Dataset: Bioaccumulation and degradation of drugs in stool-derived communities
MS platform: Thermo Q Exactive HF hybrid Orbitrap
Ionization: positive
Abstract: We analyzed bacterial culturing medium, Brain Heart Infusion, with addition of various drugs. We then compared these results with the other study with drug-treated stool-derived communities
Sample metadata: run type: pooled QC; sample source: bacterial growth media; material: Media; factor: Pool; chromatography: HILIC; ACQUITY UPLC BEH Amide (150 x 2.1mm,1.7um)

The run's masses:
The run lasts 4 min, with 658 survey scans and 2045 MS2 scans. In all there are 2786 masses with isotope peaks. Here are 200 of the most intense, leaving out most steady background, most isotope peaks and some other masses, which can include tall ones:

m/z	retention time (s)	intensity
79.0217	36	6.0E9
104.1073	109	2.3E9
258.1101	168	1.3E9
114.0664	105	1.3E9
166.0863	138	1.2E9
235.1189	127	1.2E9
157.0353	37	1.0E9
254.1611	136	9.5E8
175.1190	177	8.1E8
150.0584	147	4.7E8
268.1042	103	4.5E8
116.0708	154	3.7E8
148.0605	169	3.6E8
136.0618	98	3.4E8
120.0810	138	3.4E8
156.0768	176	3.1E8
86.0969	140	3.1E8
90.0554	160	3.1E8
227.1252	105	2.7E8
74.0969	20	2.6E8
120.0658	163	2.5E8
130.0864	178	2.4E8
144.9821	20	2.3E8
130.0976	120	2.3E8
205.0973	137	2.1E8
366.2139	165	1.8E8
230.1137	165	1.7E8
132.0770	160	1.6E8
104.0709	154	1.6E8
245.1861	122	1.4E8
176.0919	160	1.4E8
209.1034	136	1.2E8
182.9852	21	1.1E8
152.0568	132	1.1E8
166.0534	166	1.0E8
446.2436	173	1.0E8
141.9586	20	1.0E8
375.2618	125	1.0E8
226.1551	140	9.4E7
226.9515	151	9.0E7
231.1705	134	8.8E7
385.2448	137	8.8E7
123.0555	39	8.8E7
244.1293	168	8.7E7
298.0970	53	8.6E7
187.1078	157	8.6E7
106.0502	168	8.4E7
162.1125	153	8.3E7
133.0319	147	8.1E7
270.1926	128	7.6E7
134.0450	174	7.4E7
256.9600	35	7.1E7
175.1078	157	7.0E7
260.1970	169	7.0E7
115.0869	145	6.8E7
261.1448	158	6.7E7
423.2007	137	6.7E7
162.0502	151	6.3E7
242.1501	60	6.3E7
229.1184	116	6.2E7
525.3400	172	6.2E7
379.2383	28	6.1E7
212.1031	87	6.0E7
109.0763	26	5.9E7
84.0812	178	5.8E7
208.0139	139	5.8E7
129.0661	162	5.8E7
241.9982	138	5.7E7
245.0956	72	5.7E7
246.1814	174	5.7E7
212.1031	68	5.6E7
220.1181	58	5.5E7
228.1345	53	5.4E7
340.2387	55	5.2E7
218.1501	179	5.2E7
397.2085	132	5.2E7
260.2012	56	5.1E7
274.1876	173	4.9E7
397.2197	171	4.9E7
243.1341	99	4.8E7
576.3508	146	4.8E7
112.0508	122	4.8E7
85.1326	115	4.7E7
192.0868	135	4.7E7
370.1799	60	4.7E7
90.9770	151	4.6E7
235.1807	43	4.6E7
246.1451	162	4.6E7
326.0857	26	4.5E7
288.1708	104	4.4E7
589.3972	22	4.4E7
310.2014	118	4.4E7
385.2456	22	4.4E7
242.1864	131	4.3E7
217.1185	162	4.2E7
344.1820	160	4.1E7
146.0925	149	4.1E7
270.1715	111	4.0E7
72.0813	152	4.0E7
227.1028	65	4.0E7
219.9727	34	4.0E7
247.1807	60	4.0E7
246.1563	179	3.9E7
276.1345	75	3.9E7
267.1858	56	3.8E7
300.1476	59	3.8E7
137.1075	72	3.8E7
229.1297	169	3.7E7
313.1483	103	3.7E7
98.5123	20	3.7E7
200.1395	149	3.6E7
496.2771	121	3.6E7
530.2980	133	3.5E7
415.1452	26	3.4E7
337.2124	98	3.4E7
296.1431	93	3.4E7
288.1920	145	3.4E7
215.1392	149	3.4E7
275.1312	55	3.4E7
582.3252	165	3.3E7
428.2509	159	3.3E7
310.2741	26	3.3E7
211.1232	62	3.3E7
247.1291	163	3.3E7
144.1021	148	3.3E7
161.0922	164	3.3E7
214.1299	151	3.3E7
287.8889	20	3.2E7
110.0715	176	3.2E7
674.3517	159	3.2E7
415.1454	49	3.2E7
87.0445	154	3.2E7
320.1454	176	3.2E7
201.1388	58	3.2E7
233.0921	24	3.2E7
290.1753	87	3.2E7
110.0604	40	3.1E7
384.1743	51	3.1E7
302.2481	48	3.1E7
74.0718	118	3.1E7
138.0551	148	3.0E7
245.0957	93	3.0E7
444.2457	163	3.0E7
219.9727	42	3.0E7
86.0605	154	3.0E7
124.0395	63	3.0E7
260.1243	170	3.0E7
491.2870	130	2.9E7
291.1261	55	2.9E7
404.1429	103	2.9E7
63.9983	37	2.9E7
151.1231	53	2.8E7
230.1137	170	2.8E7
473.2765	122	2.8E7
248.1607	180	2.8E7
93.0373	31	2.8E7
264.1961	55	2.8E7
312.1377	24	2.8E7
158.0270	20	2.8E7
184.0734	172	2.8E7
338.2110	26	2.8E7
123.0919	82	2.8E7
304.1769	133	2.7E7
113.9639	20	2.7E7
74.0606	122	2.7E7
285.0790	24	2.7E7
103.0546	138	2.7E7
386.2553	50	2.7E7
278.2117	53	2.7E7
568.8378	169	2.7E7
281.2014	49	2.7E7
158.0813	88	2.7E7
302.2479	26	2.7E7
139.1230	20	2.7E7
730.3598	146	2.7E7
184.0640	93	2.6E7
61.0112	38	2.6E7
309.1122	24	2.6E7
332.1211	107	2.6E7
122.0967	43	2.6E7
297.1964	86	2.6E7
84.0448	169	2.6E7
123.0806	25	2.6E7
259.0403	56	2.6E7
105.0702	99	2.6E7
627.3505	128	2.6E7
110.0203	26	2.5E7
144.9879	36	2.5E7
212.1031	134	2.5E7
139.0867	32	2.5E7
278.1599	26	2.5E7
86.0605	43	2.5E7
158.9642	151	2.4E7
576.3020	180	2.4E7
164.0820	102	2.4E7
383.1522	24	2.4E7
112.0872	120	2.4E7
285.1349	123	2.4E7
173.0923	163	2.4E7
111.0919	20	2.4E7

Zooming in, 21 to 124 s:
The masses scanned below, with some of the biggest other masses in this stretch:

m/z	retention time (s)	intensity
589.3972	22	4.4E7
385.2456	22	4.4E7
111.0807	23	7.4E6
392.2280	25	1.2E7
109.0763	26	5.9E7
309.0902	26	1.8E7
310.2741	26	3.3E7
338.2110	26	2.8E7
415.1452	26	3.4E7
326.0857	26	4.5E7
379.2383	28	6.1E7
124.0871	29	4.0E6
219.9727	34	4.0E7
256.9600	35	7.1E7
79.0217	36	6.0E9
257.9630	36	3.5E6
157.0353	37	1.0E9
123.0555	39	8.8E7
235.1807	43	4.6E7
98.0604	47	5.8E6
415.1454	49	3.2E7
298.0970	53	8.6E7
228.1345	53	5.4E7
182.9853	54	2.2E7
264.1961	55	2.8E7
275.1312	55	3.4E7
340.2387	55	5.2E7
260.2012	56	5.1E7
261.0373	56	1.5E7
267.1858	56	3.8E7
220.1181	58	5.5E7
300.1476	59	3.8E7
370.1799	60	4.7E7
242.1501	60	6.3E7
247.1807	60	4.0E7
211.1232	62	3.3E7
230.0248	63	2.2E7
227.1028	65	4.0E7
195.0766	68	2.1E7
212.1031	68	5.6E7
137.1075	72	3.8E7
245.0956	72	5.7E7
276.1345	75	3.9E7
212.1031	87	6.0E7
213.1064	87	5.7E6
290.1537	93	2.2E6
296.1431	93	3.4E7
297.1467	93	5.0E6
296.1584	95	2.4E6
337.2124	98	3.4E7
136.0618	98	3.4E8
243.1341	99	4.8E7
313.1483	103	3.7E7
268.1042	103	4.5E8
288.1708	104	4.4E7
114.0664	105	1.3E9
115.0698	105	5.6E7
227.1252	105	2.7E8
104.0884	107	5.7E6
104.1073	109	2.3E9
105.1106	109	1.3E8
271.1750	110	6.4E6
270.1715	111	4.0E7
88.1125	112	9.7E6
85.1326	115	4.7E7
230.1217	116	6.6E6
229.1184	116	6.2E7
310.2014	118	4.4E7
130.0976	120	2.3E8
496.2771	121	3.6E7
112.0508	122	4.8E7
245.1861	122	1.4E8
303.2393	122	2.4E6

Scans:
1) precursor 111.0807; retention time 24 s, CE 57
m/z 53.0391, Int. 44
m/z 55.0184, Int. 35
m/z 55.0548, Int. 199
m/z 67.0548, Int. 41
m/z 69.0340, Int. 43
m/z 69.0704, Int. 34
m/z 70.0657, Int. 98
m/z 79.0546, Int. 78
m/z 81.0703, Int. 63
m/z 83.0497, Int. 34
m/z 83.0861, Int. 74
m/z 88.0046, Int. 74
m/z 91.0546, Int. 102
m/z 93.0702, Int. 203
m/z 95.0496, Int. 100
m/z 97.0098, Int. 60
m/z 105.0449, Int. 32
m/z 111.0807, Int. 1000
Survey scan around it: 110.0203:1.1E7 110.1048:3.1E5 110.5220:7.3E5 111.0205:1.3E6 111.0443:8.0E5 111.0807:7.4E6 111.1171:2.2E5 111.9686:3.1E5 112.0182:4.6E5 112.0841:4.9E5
Neutral losses: H2O to 93.0702, CO to 83.0861, CH2O to 81.0703, CH4O to 79.0546. Low-mass fragments fit 95.0496 C6H7O+, 93.0702 C7H9+, 83.0861 C6H11+, 83.0497 C5H7O+, 81.0703 C6H9+, 79.0546 C6H7+, 70.0657 C4H8N+, 69.0704 C5H9+, 69.0340 C4H5O+, 67.0548 C5H7+, 55.0548 C4H7+, 55.0184 C3H3O+, 53.0391 C4H5+. Possible markers: 70.0657 (proline immonium). Formula: undetermined. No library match.

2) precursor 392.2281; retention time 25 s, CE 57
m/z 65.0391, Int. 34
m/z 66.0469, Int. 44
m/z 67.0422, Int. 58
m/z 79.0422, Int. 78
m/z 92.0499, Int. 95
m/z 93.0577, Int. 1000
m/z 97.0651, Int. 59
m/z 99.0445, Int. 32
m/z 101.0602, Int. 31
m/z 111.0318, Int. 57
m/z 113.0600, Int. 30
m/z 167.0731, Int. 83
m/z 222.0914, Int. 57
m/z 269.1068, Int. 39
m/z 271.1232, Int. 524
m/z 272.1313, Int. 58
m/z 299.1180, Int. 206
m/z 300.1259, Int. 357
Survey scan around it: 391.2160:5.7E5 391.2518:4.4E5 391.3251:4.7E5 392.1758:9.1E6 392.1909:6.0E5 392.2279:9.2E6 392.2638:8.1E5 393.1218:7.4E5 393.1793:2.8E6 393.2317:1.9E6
Composition C18H34NO8+; not identified further. A better scan would help confirm this. The spectrum may be mixed.

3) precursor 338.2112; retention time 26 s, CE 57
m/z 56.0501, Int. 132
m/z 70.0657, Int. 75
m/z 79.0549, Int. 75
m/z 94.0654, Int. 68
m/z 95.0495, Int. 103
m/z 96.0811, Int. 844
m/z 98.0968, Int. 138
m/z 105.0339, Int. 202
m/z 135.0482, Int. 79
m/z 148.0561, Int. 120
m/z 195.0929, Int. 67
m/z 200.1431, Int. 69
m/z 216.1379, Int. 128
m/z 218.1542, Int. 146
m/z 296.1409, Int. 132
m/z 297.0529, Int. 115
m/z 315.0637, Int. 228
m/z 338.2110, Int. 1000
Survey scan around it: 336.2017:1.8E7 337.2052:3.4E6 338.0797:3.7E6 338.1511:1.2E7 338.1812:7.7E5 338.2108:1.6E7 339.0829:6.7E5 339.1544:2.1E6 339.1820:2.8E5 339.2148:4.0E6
Likely lobeline, CN1C(CC(=O)c2ccccc2)CCCC1CC(O)c1ccccc1 (C22H27NO2, [M+H]+). Likely class: Organooxygen compounds. The spectrum may be mixed.
Chance of each structure for C22H27NO2 [M+H]+:
- lobeline, CN1C(CC(=O)c2ccccc2)CCCC1CC(O)c1ccccc1 (75%)
- other (25%)
Peaks:
- m/z 56.0501 C3H6N+
- m/z 70.0657 C4H8N+
- m/z 79.0549 C6H7+ (*c1ccccc1)
- m/z 94.0654 C6H8N+
- m/z 95.0495 C6H7O+
- m/z 96.0811 C6H10N+
- m/z 98.0968 C6H12N+
- m/z 105.0339 C7H5O+ benzoyl
- m/z 200.1431 C14H18N+
- m/z 216.1379 C14H18NO+
- m/z 218.1542 C14H20NO+
- m/z 338.2110 C22H28NO2+ precursor

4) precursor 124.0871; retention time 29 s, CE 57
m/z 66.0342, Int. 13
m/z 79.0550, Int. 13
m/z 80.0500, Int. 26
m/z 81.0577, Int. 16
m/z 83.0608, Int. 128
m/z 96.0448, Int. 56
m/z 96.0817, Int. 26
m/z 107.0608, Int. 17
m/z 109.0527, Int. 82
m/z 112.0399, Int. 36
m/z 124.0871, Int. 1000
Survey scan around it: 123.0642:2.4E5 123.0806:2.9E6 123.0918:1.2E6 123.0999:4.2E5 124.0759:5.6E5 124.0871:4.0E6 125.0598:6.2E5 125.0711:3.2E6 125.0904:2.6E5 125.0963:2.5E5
Tentative composition C6H10N3+.

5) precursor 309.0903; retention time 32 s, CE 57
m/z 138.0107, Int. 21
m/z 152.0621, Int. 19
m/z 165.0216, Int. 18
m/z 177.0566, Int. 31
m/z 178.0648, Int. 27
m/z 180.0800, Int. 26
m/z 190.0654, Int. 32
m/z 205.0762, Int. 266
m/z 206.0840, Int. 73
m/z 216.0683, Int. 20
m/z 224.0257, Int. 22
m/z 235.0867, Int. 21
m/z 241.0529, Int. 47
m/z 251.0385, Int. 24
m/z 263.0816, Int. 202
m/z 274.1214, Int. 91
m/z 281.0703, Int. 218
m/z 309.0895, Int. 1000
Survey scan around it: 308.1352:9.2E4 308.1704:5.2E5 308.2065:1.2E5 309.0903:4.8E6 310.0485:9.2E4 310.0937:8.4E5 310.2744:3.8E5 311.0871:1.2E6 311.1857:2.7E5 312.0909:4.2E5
Tentatively alprazolam, Cc1nnc2n1-c1ccc(Cl)cc1C(c1ccccc1)=NC2 (C17H13ClN4, [M+H]+).
Chance of each structure for C17H13ClN4 [M+H]+:
- alprazolam, Cc1nnc2n1-c1ccc(Cl)cc1C(c1ccccc1)=NC2 (53%)
- Clc1ccc2c(c1)C(c1ccccc1)=NCC1=NN=CCN12 (10%)
- other (37%)
Peaks:
- m/z 138.0107 C7H5ClN+
- m/z 165.0216 C8H6ClN2+
- m/z 178.0648 C13H8N+
- m/z 190.0654 C14H8N+
- m/z 205.0762 C14H9N2+
- m/z 206.0840 C14H10N2+•
- m/z 241.0529 C14H10ClN2+ (C3H4N2 lost)
- m/z 251.0385 C15H8ClN2+ (C2H6N2 lost)
- m/z 274.1214 C17H14N4+•
- m/z 309.0895 C17H14ClN4+ precursor

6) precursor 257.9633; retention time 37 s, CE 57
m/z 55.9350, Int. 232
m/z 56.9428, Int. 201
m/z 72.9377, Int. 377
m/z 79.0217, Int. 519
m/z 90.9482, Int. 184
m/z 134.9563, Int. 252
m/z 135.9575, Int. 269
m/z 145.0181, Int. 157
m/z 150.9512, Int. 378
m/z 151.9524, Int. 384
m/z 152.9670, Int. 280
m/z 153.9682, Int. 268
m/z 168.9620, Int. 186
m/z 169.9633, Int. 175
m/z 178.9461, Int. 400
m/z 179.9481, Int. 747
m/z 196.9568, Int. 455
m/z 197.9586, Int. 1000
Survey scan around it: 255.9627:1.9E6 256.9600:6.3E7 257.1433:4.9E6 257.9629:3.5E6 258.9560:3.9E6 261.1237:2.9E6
Likely inorganic or metal-containing ion.

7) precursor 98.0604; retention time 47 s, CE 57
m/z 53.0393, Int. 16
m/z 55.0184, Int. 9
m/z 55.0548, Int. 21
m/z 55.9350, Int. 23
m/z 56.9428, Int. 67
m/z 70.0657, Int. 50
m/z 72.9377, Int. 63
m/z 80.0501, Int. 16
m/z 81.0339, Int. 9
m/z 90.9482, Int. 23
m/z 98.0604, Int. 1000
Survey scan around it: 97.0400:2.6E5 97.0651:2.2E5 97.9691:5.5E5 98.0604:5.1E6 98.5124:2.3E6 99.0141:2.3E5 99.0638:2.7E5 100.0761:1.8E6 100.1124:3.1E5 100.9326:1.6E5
Composition C5H8NO+; not identified further.

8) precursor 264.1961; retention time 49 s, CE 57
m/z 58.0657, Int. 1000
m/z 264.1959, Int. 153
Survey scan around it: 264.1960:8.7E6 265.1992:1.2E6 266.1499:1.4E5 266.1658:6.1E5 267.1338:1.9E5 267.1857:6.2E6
Composition C16H26NO2+; not identified further. A better scan would help confirm this.
Chance of each structure for C16H25NO2 [M+H]+:
- Tramadol, COc1cccc(C2(O)CCCCC2CN(C)C)c1 (25%)
- other (75%)
Peaks:
- m/z 58.0657 C3H8N+
- m/z 264.1959 C16H26NO2+ precursor

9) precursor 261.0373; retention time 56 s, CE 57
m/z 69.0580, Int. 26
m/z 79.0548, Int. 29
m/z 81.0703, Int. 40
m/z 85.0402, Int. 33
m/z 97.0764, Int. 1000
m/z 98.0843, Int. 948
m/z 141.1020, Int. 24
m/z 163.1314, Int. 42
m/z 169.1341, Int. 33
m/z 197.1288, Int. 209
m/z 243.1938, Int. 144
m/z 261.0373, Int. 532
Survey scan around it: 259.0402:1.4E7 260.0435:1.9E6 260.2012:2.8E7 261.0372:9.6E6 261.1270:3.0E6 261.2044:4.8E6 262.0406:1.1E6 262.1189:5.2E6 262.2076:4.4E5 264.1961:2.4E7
Likely Lofexidine, CC(Oc1c(Cl)cccc1Cl)C1=NCCN1 (C11H12Cl2N2O, [M+H]+). What was isolated is the M+2 isotope of that ion.

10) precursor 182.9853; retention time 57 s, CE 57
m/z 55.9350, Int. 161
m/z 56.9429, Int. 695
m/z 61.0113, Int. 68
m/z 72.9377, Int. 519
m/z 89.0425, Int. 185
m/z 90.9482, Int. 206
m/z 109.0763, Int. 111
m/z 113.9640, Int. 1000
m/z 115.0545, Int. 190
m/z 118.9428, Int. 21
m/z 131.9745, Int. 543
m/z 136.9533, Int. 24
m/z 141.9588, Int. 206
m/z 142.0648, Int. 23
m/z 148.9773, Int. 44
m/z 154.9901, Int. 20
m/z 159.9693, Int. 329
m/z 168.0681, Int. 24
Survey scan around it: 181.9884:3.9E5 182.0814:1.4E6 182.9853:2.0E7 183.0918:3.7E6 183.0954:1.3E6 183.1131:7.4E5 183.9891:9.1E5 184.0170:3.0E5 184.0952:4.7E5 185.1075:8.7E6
Likely inorganic or metal-containing ion.

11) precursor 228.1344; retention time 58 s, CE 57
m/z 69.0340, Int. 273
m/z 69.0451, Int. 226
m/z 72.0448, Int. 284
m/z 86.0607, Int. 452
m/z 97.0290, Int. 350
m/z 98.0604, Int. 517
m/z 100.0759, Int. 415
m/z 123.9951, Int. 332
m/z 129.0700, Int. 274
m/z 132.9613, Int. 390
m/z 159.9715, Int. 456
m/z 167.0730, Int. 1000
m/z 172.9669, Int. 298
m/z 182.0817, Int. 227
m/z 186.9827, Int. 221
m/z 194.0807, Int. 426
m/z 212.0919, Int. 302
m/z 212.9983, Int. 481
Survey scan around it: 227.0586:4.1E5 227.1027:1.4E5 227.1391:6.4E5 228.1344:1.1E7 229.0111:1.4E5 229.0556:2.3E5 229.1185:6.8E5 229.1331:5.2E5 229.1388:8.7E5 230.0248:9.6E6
Tentative composition C10H18N3O3+. This ion alone may not settle the call. Much of the strong signal is not assigned to this ion.

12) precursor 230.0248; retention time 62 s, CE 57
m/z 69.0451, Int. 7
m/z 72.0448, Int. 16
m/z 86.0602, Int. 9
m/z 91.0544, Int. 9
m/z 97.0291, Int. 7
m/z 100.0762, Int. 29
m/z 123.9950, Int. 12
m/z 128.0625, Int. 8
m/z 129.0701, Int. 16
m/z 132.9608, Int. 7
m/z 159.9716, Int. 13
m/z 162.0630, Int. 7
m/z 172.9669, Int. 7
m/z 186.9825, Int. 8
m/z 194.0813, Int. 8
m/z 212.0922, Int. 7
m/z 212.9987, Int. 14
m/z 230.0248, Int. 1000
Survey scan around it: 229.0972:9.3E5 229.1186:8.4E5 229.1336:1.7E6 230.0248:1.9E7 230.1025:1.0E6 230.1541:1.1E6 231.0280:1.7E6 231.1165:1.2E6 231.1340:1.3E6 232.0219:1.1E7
Composition C9H10Cl2N3+; not identified further.

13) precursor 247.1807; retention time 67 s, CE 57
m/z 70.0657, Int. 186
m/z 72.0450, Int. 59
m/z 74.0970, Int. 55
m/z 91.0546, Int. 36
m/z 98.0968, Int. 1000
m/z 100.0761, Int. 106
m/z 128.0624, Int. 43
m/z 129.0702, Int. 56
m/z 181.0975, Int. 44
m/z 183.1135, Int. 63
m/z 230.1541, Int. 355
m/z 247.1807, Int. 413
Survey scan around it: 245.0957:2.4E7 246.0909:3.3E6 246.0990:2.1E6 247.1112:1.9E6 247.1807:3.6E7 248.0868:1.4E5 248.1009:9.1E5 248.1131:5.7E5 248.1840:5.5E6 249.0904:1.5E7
[M+H]+ of C15H22N2O; a weak lead is mepivacaine, Cc1cccc(C)c1NC(=O)C1CCCCN1C or something close to it.
Chance of each structure for C15H22N2O [M+H]+:
- mepivacaine, Cc1cccc(C)c1NC(=O)C1CCCCN1C (40%)
- other (60%)
Peaks:
- m/z 70.0657 C4H8N+
- m/z 72.0450 C3H6NO+
- m/z 74.0970 C4H12N+
- m/z 98.0968 C6H12N+
- m/z 100.0761 C5H10NO+
- m/z 129.0702 C10H9+
- m/z 230.1541 C15H20NO+ (NH3 lost)
- m/z 247.1807 C15H23N2O+ precursor

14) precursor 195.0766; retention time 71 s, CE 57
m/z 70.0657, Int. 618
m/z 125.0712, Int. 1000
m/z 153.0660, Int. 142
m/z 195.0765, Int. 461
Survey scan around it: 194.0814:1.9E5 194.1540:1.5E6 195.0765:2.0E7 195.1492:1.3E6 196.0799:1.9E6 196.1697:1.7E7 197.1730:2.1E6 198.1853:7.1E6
[M+H-H2O]+ of C9H12N2O4; a weak lead is O=C(O)CC1NC(=O)C2CCCN2C1=O or something close to it.
Peaks:
- m/z 70.0657 C4H8N+
- m/z 125.0712 C6H9N2O+ (C3H2O2 lost)
- m/z 153.0660 C7H9N2O2+ (C2H2O lost)
- m/z 195.0765 C9H11N2O3+ precursor

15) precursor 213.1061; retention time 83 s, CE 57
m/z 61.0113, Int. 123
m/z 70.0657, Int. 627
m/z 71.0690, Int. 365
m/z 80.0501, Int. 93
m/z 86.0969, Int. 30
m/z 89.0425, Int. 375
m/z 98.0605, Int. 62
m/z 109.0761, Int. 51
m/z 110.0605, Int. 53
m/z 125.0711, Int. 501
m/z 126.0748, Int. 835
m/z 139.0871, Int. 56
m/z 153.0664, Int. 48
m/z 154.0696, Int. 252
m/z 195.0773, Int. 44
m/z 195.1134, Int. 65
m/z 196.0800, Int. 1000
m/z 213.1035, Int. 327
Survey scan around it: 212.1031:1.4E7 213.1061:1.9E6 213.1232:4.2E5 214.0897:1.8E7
Composition C9H14N3O3+; not identified further. What was isolated is the M+1 isotope of that ion.

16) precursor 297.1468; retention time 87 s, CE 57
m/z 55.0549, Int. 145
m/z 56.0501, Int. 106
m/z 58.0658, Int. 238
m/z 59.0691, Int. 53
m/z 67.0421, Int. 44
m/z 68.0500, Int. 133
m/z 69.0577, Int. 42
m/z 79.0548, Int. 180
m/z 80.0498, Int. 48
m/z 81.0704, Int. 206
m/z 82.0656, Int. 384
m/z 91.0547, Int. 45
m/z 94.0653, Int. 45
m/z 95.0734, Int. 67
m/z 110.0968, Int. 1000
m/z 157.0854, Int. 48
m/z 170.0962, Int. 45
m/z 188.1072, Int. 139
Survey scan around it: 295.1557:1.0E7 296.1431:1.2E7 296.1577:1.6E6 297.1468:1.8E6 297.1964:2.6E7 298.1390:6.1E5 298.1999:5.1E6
Likely sumatriptan, CNS(=O)(=O)Cc1ccc2[nH]cc(CCN(C)C)c2c1 (C14H21N3O2S, [M+H]+). What was isolated is the M+1 isotope of that ion. The spectrum may be mixed.

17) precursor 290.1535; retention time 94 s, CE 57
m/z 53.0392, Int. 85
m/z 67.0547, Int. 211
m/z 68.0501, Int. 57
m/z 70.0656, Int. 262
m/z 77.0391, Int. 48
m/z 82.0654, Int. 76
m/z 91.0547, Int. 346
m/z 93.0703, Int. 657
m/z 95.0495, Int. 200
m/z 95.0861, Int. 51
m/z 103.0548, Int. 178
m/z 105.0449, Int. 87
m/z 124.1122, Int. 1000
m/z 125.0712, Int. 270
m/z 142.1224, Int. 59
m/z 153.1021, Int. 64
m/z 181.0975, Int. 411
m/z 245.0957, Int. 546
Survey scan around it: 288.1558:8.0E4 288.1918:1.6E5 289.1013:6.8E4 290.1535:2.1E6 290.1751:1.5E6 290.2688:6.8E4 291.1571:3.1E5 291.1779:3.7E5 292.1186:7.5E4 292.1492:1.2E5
Neutral losses: C2H7N to 245.0957. Candidate ion formulas, none certain: C12H24N3O3S+, score 0.73. Top candidate: [M+H]+ of C12H23N3O3S. If C12H24N3O3S+: fragments: 245.0957 C10H17N2O3S+, 181.0975 C9H13N2O2+, 153.1021 C8H13N2O+, 142.1224 C8H16NO+, 125.0712 C6H9N2O+, 124.1122 C8H14N+, 105.0449 C6H5N2+, 103.0548 C8H7+, 95.0861 C7H11+, 95.0495 C6H7O+, 93.0703 C7H9+, 91.0547 C7H7+, 82.0654 C5H8N+, 77.0391 C6H5+, 70.0656 C4H8N+, 68.0501 C4H6N+, 67.0547 C5H7+, 53.0392 C4H5+. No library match.

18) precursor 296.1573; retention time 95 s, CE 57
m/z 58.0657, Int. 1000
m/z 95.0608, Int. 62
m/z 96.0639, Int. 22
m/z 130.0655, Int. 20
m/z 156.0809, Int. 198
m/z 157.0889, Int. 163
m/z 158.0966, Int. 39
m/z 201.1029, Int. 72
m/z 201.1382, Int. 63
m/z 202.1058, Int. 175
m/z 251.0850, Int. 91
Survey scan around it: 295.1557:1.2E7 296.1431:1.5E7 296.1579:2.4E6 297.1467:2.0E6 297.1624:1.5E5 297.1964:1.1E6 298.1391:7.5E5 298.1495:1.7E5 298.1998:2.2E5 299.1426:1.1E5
Low-mass fragments fit 95.0608 C5H7N2+, 58.0657 C3H8N+. Formula: undetermined. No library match. The spectrum may be mixed.

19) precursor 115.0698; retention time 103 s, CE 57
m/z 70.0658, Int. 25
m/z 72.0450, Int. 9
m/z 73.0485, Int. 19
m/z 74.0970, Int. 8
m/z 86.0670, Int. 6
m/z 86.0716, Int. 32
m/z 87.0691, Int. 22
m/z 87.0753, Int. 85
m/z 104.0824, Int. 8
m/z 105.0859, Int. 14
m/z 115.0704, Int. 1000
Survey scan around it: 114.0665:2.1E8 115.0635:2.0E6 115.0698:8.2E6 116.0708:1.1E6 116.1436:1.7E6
Composition C4H8N3O+; not identified further. What was isolated is the M+1 isotope of that ion.

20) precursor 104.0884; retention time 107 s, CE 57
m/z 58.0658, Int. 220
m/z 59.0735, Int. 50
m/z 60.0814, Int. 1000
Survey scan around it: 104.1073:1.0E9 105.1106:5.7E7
Tentative composition C5H12NO+. What was isolated is the M+2 isotope of that ion. The spectrum may be mixed.

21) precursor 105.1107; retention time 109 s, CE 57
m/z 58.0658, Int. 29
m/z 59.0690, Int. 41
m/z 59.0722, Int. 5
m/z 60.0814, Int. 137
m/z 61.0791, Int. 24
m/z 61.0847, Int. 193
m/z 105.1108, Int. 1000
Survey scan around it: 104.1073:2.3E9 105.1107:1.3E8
Composition C5H14NO+; not identified further. What was isolated is the M+1 isotope of that ion.

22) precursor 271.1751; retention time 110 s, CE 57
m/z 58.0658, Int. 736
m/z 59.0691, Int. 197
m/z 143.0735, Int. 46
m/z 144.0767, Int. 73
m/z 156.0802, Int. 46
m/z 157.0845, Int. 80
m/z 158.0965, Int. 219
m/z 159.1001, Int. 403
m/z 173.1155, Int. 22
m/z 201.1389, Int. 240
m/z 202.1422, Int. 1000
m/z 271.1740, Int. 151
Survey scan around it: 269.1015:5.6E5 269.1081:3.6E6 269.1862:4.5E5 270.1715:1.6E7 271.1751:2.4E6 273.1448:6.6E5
Composition C15H20N5+; not identified further. What was isolated is the M+1 isotope of that ion.

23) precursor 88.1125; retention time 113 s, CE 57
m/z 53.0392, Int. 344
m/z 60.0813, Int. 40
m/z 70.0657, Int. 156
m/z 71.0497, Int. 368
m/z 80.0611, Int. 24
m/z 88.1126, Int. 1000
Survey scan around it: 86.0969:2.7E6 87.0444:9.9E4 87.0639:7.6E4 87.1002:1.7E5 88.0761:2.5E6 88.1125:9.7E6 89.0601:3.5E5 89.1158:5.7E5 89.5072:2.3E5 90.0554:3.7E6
Neutral losses: C2H4 to 60.0813. Low-mass fragments fit 60.0813 C3H10N+. Formula: undetermined. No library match.

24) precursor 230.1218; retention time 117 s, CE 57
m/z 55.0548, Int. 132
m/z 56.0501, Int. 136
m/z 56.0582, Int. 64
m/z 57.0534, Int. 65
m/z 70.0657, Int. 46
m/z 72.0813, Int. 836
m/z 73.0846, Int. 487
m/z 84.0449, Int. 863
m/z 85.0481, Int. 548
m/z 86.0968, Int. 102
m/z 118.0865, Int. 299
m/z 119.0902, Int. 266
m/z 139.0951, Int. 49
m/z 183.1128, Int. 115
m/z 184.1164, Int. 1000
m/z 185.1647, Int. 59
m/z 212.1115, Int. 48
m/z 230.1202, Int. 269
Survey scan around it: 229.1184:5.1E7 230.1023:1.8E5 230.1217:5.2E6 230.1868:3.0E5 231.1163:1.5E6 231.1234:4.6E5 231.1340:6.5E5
Composition C10H17N2O4+; not identified further. Likely class: Carboxylic acids and derivatives. What was isolated is the M+1 isotope of that ion.

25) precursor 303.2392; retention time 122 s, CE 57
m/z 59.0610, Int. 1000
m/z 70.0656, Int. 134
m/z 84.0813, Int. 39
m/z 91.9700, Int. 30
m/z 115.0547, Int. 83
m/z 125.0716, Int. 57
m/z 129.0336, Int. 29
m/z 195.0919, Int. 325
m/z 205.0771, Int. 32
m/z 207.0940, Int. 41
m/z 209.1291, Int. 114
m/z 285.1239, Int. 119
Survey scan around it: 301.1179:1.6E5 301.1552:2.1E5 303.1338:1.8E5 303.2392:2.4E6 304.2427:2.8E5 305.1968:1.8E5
Low-mass fragments fit 70.0656 C4H8N+, 59.0610 C2H7N2+. Formula: undetermined. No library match.

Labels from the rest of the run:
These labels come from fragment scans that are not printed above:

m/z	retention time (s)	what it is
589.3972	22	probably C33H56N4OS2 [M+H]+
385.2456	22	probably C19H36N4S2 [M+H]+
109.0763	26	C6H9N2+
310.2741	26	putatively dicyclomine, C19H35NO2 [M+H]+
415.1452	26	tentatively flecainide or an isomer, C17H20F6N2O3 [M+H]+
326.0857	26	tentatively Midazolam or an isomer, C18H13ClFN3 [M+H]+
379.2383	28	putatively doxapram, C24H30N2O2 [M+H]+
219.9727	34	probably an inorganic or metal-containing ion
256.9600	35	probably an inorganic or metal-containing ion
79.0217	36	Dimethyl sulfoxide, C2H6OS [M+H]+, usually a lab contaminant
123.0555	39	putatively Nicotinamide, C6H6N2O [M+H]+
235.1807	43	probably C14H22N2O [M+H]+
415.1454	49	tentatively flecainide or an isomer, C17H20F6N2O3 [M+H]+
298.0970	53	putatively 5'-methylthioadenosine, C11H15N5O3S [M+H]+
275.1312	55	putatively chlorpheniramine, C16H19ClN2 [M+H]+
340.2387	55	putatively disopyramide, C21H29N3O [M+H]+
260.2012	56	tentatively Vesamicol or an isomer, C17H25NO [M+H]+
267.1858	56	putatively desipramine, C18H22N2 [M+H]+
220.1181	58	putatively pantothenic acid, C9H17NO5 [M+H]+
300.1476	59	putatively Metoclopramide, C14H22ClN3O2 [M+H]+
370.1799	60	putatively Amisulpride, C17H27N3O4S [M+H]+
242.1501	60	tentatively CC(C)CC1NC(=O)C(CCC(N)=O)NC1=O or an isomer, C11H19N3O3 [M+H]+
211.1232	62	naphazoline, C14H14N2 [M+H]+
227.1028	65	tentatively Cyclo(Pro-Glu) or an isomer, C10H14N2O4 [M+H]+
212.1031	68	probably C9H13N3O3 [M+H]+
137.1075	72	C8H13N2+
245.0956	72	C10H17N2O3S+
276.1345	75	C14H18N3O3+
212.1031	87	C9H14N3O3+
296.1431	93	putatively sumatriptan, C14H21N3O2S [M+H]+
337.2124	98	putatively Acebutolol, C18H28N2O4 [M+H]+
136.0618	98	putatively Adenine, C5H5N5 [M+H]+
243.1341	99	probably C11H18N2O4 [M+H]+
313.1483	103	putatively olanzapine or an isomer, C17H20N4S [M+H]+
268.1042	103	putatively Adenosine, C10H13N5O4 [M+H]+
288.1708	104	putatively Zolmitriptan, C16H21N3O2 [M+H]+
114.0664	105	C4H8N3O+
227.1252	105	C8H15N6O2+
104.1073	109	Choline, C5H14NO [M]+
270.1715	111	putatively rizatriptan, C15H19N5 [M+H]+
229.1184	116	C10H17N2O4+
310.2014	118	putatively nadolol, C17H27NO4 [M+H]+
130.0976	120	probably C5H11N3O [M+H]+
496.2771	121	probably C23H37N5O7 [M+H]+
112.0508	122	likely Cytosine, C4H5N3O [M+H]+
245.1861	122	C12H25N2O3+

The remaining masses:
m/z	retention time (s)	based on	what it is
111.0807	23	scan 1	unknown
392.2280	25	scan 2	probably C18H34NO8+ (the spectrum may be mixed), in a PEG-type series, so probably a contaminant
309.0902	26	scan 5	tentatively alprazolam, C17H13ClN4 [M+H]+
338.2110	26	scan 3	likely lobeline, C22H27NO2 [M+H]+ (the spectrum may be mixed)
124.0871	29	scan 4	tentatively C6H10N3+
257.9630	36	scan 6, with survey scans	probably an isotope peak of 256.9600
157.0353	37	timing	probably [2M+H]+ of the molecule that gives 79.0217 (Dimethyl sulfoxide), usually a lab contaminant
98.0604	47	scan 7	probably C5H8NO+
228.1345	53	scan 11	tentatively C10H18N3O3+ (the spectrum may be mixed)
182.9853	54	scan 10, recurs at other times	probably an inorganic or metal-containing ion (perhaps background, or a peak's tail)
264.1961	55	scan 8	probably C16H26NO2+
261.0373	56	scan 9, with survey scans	probably an isotope peak of 259.0403
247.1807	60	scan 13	tentatively mepivacaine or an isomer, C15H22N2O [M+H]+
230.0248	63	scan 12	probably C9H10Cl2N3+
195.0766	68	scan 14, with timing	tentatively O=C(O)CC1NC(=O)C2CCCN2C1=O or an isomer, C9H12N2O4 [M+H-H2O]+, though it may just be [M+H-NH3]+ of the molecule that gives 212.1031 (C9H13N3O3)
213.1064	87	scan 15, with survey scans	probably an isotope peak of 212.1031
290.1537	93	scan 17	unknown
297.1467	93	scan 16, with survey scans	probably an isotope peak of 296.1431
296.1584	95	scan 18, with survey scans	probably an isotope peak of 295.1556
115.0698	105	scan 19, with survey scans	probably an isotope peak of 114.0664
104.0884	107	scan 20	perhaps an isotope peak of C5H12NO+
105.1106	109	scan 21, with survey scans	probably an isotope peak of 104.1073
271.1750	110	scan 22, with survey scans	probably an isotope peak of 270.1715
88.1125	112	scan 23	unknown
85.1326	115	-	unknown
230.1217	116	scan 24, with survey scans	probably an isotope peak of 229.1184
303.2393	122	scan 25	unknown

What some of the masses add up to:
- At 36 s, 2 masses probably come from one molecule, Dimethyl sulfoxide (C2H6OS), usually a lab contaminant: 79.0217 [M+H]+ and 157.0353 [2M+H]+.